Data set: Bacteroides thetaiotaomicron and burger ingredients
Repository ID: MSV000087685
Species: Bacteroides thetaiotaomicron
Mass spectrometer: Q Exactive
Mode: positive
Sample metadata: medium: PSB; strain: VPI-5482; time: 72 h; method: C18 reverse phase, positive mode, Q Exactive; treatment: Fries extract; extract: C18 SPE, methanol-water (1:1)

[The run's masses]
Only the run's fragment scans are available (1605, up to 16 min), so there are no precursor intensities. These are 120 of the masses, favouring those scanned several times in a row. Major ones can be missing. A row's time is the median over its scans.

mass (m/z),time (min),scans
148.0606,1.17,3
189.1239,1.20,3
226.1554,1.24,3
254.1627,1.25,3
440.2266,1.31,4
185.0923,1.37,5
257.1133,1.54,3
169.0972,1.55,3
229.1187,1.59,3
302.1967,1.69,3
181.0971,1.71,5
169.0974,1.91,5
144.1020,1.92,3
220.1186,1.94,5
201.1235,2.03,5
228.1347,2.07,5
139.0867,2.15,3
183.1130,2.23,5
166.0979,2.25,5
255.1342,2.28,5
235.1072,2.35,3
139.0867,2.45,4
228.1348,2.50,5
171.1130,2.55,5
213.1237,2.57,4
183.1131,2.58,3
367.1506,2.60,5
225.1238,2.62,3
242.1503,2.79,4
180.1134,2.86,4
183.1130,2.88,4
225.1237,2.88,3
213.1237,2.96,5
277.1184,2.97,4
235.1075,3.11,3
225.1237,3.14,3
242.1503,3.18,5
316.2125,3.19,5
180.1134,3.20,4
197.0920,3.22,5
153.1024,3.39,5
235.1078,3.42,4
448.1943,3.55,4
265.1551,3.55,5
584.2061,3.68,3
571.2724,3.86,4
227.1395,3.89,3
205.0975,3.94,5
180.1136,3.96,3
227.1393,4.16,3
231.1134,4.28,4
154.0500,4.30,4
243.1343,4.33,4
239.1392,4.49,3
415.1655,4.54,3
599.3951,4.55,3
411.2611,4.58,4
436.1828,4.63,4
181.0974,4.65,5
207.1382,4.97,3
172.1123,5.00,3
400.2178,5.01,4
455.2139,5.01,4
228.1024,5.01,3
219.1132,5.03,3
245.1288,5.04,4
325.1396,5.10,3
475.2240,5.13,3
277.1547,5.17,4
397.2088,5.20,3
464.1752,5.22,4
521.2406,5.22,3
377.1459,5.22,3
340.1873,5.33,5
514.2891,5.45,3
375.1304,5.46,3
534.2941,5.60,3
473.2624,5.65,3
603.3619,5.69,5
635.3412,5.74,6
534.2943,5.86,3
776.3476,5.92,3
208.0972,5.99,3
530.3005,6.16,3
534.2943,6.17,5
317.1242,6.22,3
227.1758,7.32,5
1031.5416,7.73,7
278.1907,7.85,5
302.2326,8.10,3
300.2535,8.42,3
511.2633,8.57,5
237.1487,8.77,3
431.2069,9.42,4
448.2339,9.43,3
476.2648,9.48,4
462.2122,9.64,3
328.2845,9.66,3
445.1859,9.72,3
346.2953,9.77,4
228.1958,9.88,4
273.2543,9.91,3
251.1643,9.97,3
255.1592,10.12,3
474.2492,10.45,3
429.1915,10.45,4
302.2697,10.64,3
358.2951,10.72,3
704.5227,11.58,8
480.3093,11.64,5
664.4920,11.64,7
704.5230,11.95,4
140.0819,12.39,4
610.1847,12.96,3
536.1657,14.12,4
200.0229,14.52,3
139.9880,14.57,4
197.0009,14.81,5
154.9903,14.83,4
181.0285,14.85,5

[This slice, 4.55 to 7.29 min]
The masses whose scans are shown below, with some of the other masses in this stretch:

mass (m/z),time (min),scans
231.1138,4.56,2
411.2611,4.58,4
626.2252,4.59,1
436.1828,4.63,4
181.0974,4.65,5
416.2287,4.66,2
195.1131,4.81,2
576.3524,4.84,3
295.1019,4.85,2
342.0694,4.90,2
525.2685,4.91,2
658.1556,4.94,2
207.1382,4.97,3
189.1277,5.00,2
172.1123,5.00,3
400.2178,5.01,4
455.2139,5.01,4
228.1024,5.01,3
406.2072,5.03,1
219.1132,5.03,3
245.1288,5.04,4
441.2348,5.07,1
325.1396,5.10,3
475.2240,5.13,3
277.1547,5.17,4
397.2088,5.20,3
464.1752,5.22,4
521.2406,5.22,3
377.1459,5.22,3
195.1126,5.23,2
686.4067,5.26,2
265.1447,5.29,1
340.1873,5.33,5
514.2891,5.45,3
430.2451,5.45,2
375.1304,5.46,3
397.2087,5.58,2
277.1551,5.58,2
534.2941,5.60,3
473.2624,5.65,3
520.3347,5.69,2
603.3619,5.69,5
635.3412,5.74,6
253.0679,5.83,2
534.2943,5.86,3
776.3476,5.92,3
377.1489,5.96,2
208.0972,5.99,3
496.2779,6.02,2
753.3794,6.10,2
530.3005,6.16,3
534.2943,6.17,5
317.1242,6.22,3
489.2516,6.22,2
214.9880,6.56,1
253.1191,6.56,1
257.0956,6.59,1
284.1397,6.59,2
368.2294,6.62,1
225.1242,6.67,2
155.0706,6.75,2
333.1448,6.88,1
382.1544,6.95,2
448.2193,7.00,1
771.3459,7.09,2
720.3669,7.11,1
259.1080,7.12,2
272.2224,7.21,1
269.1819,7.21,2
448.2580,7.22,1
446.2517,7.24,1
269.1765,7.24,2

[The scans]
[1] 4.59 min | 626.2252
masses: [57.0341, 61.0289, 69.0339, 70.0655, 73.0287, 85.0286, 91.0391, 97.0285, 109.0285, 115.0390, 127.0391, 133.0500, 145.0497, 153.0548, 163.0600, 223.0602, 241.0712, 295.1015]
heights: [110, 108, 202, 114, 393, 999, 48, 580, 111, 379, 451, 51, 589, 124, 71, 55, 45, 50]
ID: Fragments with one fitting formula: 153.0548 C8H9O3+, 145.0497 C6H9O4+, 133.0500 C5H9O4+, 127.0391 C6H7O3+, 115.0390 C5H7O3+, 109.0285 C6H5O2+, 97.0285 C5H5O2+, 85.0286 C4H5O2+, 73.0287 C3H5O2+, 70.0655 C4H8N+, 69.0339 C4H5O+, 61.0289 C2H5O2+, 57.0341 C3H5O+. Formula candidates: C32H36NO12+ 0.20.

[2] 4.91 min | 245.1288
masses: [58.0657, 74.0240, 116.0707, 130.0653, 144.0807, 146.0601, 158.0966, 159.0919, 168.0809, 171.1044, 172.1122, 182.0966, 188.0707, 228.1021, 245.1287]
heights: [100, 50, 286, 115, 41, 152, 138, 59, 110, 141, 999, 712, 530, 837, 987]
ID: Composition C14H17N2O2+; not identified further. Confidence 1.00.
Peak formulas, by exact mass: 58.0657 = C3H8N+ | 74.0240 = C2H4NO2+ | 116.0707 = C5H10NO2+ | 130.0653 = C9H8N+ | 144.0807 = C10H10N+ | 146.0601 = C9H8NO+ | 158.0966 = C11H12N+ | 159.0919 = C10H11N2+ | 168.0809 = C12H10N+ | 171.1044 = C12H13N+• | 172.1122 = C12H14N+ | 182.0966 = C13H12N+ | 188.0707 = C11H10NO2+ | 228.1021 = C14H14NO2+ | 245.1287 = C14H17N2O2+ (precursor)

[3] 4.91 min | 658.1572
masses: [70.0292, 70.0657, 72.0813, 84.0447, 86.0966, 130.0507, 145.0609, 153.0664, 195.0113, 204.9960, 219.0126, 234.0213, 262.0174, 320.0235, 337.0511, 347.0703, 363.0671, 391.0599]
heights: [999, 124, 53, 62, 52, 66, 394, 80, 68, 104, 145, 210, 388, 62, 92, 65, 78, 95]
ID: Fragments with one fitting formula: 153.0664 C7H9N2O2+, 145.0609 C5H9N2O3+, 86.0966 C5H12N+, 84.0447 C4H6NO+, 72.0813 C4H10N+, 70.0657 C4H8N+, 70.0292 C3H4NO+.

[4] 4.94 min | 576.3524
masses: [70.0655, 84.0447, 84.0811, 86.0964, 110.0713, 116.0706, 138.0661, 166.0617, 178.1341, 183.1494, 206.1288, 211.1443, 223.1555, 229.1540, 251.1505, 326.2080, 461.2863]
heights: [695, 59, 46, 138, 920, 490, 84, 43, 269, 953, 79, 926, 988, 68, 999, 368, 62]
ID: Likely formula C28H45N7O6 ([M+H]+, ion C28H46N7O6+). Confidence 1.00.
Peak formulas, by exact mass: 70.0655 = C4H8N+ | 84.0447 = C4H6NO+ | 84.0811 = C5H10N+ | 86.0964 = C5H12N+ | 110.0713 = C5H8N3+ | 116.0706 = C5H10NO2+ | 138.0661 = C6H8N3O+ | 166.0617 = C7H8N3O2+ | 178.1341 = C10H16N3+ | 183.1494 = C10H19N2O+ | 206.1288 = C11H16N3O+ | 211.1443 = C11H19N2O2+ | 223.1555 = C11H19N4O+ | 251.1505 = C12H19N4O2+ | 461.2863 = C23H37N6O4+

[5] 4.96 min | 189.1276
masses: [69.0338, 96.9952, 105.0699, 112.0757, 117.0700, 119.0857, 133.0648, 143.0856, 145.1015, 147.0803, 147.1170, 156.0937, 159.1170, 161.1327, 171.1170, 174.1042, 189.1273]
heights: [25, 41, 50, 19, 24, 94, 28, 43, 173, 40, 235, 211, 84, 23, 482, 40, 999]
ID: Composition C13H17O+; not identified further. Confidence 1.00.
Peak formulas, by exact mass: 69.0338 = C4H5O+ | 105.0699 = C8H9+ | 117.0700 = C9H9+ | 119.0857 = C9H11+ | 133.0648 = C9H9O+ | 143.0856 = C11H11+ | 145.1015 = C11H13+ | 147.0803 = C10H11O+ | 147.1170 = C11H15+ | 156.0937 = C12H12+• | 159.1170 = C12H15+ | 161.1327 = C12H17+ | 171.1170 = C13H15+ | 189.1273 = C13H17O+ (precursor)

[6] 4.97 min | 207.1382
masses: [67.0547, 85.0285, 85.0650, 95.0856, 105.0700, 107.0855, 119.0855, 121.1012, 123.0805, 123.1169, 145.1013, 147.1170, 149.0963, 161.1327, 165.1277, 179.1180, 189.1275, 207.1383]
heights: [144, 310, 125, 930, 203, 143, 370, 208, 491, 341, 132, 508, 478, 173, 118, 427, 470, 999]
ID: Composition C13H19O2+; not identified further. Confidence 1.00.
Peak formulas, by exact mass: 67.0547 = C5H7+ | 85.0285 = C4H5O2+ | 85.0650 = C5H9O+ | 95.0856 = C7H11+ | 105.0700 = C8H9+ | 107.0855 = C8H11+ | 119.0855 = C9H11+ | 121.1012 = C9H13+ | 123.0805 = C8H11O+ | 123.1169 = C9H15+ | 145.1013 = C11H13+ | 147.1170 = C11H15+ | 149.0963 = C10H13O+ | 161.1327 = C12H17+ | 165.1277 = C11H17O+ | 189.1275 = C13H17O+ | 207.1383 = C13H19O2+ (precursor)

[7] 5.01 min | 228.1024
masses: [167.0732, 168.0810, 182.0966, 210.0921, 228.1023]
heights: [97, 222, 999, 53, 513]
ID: Composition C14H14NO2+; not identified further. Confidence 1.00.
Peak formulas, by exact mass: 168.0810 = C12H10N+ | 182.0966 = C13H12N+ | 210.0921 = C14H12NO+ | 228.1023 = C14H14NO2+ (precursor)

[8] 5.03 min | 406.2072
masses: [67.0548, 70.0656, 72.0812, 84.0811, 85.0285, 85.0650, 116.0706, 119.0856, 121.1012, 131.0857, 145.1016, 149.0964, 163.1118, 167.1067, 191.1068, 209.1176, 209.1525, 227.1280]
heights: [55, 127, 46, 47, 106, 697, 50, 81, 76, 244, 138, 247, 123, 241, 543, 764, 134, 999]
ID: Composition C18H32NO9+; not identified further. Confidence 1.00.
Peak formulas, by exact mass: 67.0548 = C5H7+ | 85.0285 = C4H5O2+ | 85.0650 = C5H9O+ | 119.0856 = C9H11+ | 121.1012 = C9H13+ | 131.0857 = C10H11+ | 145.1016 = C11H13+ | 149.0964 = C10H13O+ | 163.1118 = C11H15O+ | 167.1067 = C10H15O2+ | 191.1068 = C12H15O2+ | 209.1176 = C12H17O3+ | 227.1280 = C12H19O4+

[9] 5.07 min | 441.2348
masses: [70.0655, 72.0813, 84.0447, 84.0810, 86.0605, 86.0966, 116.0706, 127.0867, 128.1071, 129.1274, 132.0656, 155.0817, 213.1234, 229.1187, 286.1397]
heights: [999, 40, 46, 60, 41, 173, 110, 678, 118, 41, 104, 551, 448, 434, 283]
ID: Likely formula C20H32N4O7 ([M+H]+, ion C20H33N4O7+). Confidence 1.00. Likely class: Polypeptides.
Peak formulas, by exact mass: 70.0655 = C4H8N+ | 72.0813 = C4H10N+ | 84.0447 = C4H6NO+ | 84.0810 = C5H10N+ | 86.0605 = C4H8NO+ | 86.0966 = C5H12N+ | 116.0706 = C5H10NO2+ | 127.0867 = C6H11N2O+ | 128.1071 = C7H14NO+ | 129.1274 = C8H17O+ | 132.0656 = C5H10NO3+ | 155.0817 = C7H11N2O2+ | 213.1234 = C10H17N2O3+ | 229.1187 = C10H17N2O4+ | 286.1397 = C12H20N3O5+

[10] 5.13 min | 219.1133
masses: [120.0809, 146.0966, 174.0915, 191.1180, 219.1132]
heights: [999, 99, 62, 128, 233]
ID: Composition C12H15N2O2+; not identified further. Confidence 1.00.
Structure candidates for C12H14N2O2 [M+H]+, most likely first: Cyclo(L-Phe-Ala), CC1NC(=O)C(Cc2ccccc2)NC1=O 0.46 | not listed 0.54
Peak formulas, by exact mass: 120.0809 = C8H10N+ | 146.0966 = C10H12N+ | 174.0915 = C11H12NO+ | 191.1180 = C11H15N2O+ | 219.1132 = C12H15N2O2+ (precursor)

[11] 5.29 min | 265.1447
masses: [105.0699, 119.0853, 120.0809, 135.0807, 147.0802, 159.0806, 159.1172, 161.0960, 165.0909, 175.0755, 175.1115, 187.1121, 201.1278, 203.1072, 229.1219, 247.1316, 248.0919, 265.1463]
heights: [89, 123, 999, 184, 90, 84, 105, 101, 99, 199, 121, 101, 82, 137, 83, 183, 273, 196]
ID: Fragments with one fitting formula: 159.1172 C12H15+, 135.0807 C9H11O+, 120.0809 C8H10N+, 119.0853 C9H11+, 105.0699 C8H9+. Possible markers: 120.0809 (phenylalanine immonium).

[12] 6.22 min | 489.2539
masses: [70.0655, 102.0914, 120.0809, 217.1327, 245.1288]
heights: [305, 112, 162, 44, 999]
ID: The ion at 245.1288 would be the monomer if this is a proton-bound dimer. Formula candidates: C33H33N2O2+ 0.67; C25H37N4O4S+ 0.10. Top candidate: [M+H]+ of C33H32N2O2. Under C33H33N2O2+: peaks explained: 245.1288 C14H17N2O2+, 120.0809 C8H10N+, 102.0914 C5H12NO+, 70.0655 C4H8N+.

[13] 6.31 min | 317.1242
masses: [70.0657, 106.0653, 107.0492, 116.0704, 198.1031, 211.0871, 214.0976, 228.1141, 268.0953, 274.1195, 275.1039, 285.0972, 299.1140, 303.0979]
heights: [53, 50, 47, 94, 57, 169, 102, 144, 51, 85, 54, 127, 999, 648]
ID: Likely formula C15H16N4O4 ([M+H]+, ion C15H17N4O4+). A better scan would help confirm this. Confidence 0.72.
Peak formulas, by exact mass: 70.0657 = C4H8N+ | 106.0653 = C7H8N+ | 107.0492 = C7H7O+ | 116.0704 = C5H10NO2+ | 198.1031 = C12H12N3+ | 211.0871 = C13H11N2O+ | 214.0976 = C12H12N3O+ | 228.1141 = C13H14N3O+ | 274.1195 = C14H16N3O3+ | 275.1039 = C14H15N2O4+ | 299.1140 = C15H15N4O3+

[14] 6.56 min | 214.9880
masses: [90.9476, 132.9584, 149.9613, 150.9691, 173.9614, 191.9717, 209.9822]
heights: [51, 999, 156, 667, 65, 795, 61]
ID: Reads as inorganic or metal-containing ion. Confidence 0.80.

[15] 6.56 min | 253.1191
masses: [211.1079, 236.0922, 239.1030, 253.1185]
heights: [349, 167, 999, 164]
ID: Likely formula C12H16N2O4 ([M+H]+, ion C12H17N2O4+). Confidence 0.85.
Peak formulas, by exact mass: 211.1079 = C10H15N2O3+ | 236.0922 = C12H14NO4+ | 239.1030 = C11H15N2O4+ | 253.1185 = C12H17N2O4+ (precursor)

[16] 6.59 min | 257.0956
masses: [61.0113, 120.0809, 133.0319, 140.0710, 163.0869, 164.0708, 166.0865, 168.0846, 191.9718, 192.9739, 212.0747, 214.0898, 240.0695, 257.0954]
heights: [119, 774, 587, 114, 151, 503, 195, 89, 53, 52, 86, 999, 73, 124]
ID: Likely formula C11H16N2O3S ([M+H]+, ion C11H17N2O3S+). Confidence 0.98. Likely class: Carboxylic acids and derivatives.
Peak formulas, by exact mass: 61.0113 = C2H5S+ | 120.0809 = C8H10N+ | 133.0319 = C5H9O2S+ | 140.0710 = C7H10NO2+ | 163.0869 = C9H11N2O+ | 164.0708 = C9H10NO2+ | 166.0865 = C9H12NO2+ | 168.0846 = C9H14NS+ | 212.0747 = C10H14NO2S+ | 214.0898 = C10H16NO2S+ | 240.0695 = C11H14NO3S+ | 257.0954 = C11H17N2O3S+ (precursor)

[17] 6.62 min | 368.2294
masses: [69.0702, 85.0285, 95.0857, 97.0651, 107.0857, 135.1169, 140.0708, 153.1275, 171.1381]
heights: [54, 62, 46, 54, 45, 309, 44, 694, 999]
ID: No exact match. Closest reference: 2-(hydroxymethyl)-6-(6-hydroxy-6-methyl-3-propan-2-ylcyclohex-3-en-1-yl)oxyoxane-3,4,5-triol, CC(C)C1=CCC(C)(O)C(OC2OC(CO)C(O)C(O)C2O)C1 ([M+NH4]+ 350.2173), shifted by +18.0106 (+H2O). That gives C16H34NO8+. Treat the relationship as a lead only.
Peak formulas, by exact mass: 69.0702 = C5H9+ | 85.0285 = C4H5O2+ | 95.0857 = C7H11+ | 97.0651 = C6H9O+ | 107.0857 = C8H11+ | 135.1169 = C10H15+ | 153.1275 = C10H17O+ | 171.1381 = C10H19O2+

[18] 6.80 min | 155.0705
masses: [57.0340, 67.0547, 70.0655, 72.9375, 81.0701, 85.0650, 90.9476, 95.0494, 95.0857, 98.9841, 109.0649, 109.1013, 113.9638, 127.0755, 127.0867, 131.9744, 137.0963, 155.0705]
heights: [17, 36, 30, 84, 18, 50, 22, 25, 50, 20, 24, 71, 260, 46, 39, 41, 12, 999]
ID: Precursor loses CO to 127.0755. Fragments with one fitting formula: 127.0755 C7H11O2+, 109.0649 C7H9O+, 95.0857 C7H11+, 95.0494 C6H7O+, 85.0650 C5H9O+, 81.0701 C6H9+, 67.0547 C5H7+, 57.0340 C3H5O+.

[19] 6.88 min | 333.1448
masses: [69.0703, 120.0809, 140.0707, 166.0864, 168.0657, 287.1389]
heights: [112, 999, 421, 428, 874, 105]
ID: Composition C17H21N2O5+; not identified further. Confidence 0.99. Likely class: Carboxylic acids and derivatives.
Peak formulas, by exact mass: 69.0703 = C5H9+ | 120.0809 = C8H10N+ | 140.0707 = C7H10NO2+ | 166.0864 = C9H12NO2+ | 168.0657 = C8H10NO3+ | 287.1389 = C16H19N2O3+

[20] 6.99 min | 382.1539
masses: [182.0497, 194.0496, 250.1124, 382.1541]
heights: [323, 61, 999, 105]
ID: [M+H]+ of C16H23N5O4S, probably CSc1nc(NCC=C(C)C)c2ncn(C3OC(CO)C(O)C3O)c2n1. Confidence 0.74.
Structure candidates for C16H23N5O4S [M+H]+, most likely first: CSc1nc(NCC=C(C)C)c2ncn(C3OC(CO)C(O)C3O)c2n1 0.74 | not listed 0.26
Peak formulas, by exact mass: 182.0497 = C6H8N5S+ | 194.0496 = C7H8N5S+ | 250.1124 = C11H16N5S+ from *n1cnc2c(NCC=C(C)C)nc(SC)nc21 | 382.1541 = C16H24N5O4S+ (precursor)

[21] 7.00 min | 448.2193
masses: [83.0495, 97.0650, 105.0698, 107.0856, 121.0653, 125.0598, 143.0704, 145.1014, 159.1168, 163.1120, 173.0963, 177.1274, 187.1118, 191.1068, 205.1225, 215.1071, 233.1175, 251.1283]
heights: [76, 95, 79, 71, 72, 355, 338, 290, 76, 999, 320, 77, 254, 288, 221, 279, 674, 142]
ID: Likely formula C20H30O10 ([M+NH4]+, ion C20H34NO10+). Confidence 0.99.
Structure candidates for C20H30O10 [M+NH4]+, most likely first: CC(C=CC(=O)O)=CC=CCC(OC1OC(CO)C(O)C(O)C1O)C(C)CC(=O)O 0.41 | not listed 0.59
Peak formulas, by exact mass: 83.0495 = C5H7O+ | 97.0650 = C6H9O+ | 105.0698 = C8H9+ | 107.0856 = C8H11+ | 121.0653 = C8H9O+ | 125.0598 = C7H9O2+ | 143.0704 = C7H11O3+ | 145.1014 = C11H13+ | 159.1168 = C12H15+ | 163.1120 = C11H15O+ | 173.0963 = C12H13O+ | 177.1274 = C12H17O+ | 187.1118 = C13H15O+ | 191.1068 = C12H15O2+ | 205.1225 = C13H17O2+ | 215.1071 = C14H15O2+ | 233.1175 = C14H17O3+ | 251.1283 = C14H19O4+

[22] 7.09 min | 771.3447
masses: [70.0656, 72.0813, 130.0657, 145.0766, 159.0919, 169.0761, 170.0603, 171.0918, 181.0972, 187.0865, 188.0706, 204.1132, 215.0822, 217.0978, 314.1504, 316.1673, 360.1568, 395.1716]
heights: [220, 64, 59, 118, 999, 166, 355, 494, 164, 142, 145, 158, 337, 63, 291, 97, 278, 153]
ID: Fragments with one fitting formula: 171.0918 C11H11N2+, 159.0919 C10H11N2+, 145.0766 C9H9N2+, 130.0657 C9H8N+, 72.0813 C4H10N+, 70.0656 C4H8N+. Possible markers: 159.0919 (tryptophan immonium), 70.0656 (proline immonium).

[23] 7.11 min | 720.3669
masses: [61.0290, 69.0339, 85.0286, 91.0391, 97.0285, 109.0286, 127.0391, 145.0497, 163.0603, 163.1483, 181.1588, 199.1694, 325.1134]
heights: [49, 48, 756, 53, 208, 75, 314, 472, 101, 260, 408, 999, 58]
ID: Likely formula C30H54O18 ([M+NH4]+, ion C30H58NO18+). Confidence 0.95.
Peak formulas, by exact mass: 61.0290 = C2H5O2+ | 69.0339 = C4H5O+ | 85.0286 = C4H5O2+ | 91.0391 = C3H7O3+ | 97.0285 = C5H5O2+ | 109.0286 = C6H5O2+ | 127.0391 = C6H7O3+ | 145.0497 = C6H9O4+ | 163.0603 = C6H11O5+ | 163.1483 = C12H19+ | 181.1588 = C12H21O+ | 199.1694 = C12H23O2+ | 325.1134 = C12H21O10+

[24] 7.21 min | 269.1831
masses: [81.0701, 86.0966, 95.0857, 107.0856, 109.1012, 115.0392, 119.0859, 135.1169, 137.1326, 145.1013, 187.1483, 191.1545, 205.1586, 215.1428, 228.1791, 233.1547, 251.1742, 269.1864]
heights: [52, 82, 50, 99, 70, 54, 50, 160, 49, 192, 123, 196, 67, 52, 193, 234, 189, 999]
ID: Fragments with one fitting formula: 86.0966 C5H12N+. Possible markers: 86.0966 (leucine or isoleucine immonium).

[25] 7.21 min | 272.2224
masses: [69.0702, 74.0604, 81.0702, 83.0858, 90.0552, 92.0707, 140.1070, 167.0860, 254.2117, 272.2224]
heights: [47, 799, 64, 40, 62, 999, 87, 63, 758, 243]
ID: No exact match. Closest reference: 3-hydroxylauroyl homoserine, CCCCCCCCCC(O)CC(=O)NC(CCO)C(=O)O ([M+H-H2O]+ 300.2169), shifted by -27.9949 (-CO). That gives C15H30NO3+. The link is tentative.
Peak formulas, by exact mass: 69.0702 = C5H9+ | 74.0604 = C3H8NO+ | 81.0702 = C6H9+ | 83.0858 = C6H11+ | 92.0707 = C3H10NO2+ | 254.2117 = C15H28NO2+ | 272.2224 = C15H30NO3+ (precursor)

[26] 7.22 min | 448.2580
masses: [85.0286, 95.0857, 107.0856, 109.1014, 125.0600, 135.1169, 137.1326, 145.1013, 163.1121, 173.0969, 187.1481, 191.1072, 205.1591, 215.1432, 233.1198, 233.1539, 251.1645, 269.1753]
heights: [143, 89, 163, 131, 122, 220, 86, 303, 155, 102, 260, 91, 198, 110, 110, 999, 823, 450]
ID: Fragments with one fitting formula: 163.1121 C11H15O+, 145.1013 C11H13+, 137.1326 C10H17+, 135.1169 C10H15+, 125.0600 C7H9O2+, 109.1014 C8H13+, 107.0856 C8H11+, 95.0857 C7H11+, 85.0286 C4H5O2+.

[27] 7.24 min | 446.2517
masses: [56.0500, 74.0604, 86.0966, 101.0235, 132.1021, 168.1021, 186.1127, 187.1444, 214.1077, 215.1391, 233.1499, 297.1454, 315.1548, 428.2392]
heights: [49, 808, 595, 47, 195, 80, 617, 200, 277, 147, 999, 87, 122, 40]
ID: Likely formula C20H35N3O8 ([M+H]+, ion C20H36N3O8+). Confidence 0.99.
Structure candidates for C20H35N3O8 [M+H]+, most likely first: CCC(C)C(NC(=O)C(NC(=O)C(NC(=O)CCC(=O)O)C(C)CC)C(C)O)C(=O)O (in silico) 0.17 | not listed 0.83
Peak formulas, by exact mass: 56.0500 = C3H6N+ | 74.0604 = C3H8NO+ | 86.0966 = C5H12N+ | 101.0235 = C4H5O3+ | 132.1021 = C6H14NO2+ | 168.1021 = C9H14NO2+ | 186.1127 = C9H16NO3+ | 187.1444 = C9H19N2O2+ | 214.1077 = C10H16NO4+ | 215.1391 = C10H19N2O3+ | 233.1499 = C10H21N2O4+ | 297.1454 = C14H21N2O5+ | 315.1548 = C14H23N2O6+ | 428.2392 = C20H34N3O7+

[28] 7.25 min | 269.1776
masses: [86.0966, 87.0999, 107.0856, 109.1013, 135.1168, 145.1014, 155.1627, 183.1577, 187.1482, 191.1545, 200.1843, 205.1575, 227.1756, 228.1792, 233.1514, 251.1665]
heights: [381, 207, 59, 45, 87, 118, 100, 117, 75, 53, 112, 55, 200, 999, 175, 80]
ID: Fragments with one fitting formula: 135.1168 C10H15+, 107.0856 C8H11+, 86.0966 C5H12N+. Possible markers: 86.0966 (leucine or isoleucine immonium).

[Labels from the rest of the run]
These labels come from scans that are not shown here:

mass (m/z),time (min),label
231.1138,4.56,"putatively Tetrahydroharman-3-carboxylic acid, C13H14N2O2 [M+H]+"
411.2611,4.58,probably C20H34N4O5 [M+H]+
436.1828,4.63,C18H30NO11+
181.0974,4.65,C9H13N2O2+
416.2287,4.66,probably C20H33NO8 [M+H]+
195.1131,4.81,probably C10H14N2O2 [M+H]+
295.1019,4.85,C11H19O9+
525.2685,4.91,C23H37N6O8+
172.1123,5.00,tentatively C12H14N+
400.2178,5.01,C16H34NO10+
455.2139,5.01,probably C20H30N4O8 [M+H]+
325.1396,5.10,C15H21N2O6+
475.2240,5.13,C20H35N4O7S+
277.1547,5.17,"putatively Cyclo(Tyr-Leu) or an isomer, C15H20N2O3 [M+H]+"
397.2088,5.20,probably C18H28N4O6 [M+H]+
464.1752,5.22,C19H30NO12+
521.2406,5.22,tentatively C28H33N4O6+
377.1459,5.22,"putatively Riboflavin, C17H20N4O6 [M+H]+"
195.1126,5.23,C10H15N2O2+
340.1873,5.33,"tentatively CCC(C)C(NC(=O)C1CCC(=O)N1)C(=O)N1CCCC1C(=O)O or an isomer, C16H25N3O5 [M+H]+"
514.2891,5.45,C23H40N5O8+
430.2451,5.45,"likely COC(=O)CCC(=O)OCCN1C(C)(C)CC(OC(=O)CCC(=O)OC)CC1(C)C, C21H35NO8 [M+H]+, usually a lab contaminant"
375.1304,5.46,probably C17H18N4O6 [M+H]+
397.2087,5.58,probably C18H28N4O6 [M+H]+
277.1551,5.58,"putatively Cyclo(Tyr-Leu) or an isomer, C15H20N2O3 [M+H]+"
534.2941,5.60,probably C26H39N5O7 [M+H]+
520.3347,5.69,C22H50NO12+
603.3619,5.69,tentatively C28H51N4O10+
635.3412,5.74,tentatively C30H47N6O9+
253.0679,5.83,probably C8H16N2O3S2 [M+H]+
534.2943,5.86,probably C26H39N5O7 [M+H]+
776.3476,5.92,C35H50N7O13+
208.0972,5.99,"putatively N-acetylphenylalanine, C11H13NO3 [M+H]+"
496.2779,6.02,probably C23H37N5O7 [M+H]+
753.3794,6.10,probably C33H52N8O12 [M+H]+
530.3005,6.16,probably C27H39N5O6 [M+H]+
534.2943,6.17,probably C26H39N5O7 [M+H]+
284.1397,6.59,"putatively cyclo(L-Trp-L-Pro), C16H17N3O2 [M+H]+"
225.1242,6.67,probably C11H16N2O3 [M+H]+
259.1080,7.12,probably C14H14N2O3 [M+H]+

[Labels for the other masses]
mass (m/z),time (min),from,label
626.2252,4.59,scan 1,unassigned
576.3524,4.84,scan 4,probably C28H45N7O6 [M+H]+
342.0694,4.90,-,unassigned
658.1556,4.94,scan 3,unassigned
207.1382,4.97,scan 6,C13H19O2+
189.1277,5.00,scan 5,C13H17O+
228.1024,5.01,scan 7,C14H14NO2+
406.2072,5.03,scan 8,C18H32NO9+
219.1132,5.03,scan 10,C12H15N2O2+
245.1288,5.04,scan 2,C14H17N2O2+
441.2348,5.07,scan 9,probably C20H32N4O7 [M+H]+
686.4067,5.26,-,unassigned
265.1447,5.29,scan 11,unassigned
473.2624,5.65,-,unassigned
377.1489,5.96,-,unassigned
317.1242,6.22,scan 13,probably C15H16N4O4 [M+H]+
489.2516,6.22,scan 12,unassigned
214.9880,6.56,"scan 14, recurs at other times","probably an inorganic or metal-containing ion (perhaps background, or a peak's tail)"
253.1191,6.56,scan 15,probably C12H16N2O4 [M+H]+
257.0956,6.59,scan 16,probably C11H16N2O3S [M+H]+
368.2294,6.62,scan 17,C16H34NO8+
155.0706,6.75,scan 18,unassigned
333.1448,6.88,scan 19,C17H21N2O5+
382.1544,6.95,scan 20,"likely CSc1nc(NCC=C(C)C)c2ncn(C3OC(CO)C(O)C3O)c2n1, C16H23N5O4S [M+H]+"
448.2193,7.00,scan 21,probably C20H30O10 [M+NH4]+
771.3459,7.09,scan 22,unassigned
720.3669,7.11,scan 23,probably C30H54O18 [M+NH4]+
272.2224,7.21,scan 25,C15H30NO3+
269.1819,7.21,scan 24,unassigned
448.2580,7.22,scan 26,unassigned
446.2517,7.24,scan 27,probably C20H35N3O8 [M+H]+
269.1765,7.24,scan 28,unassigned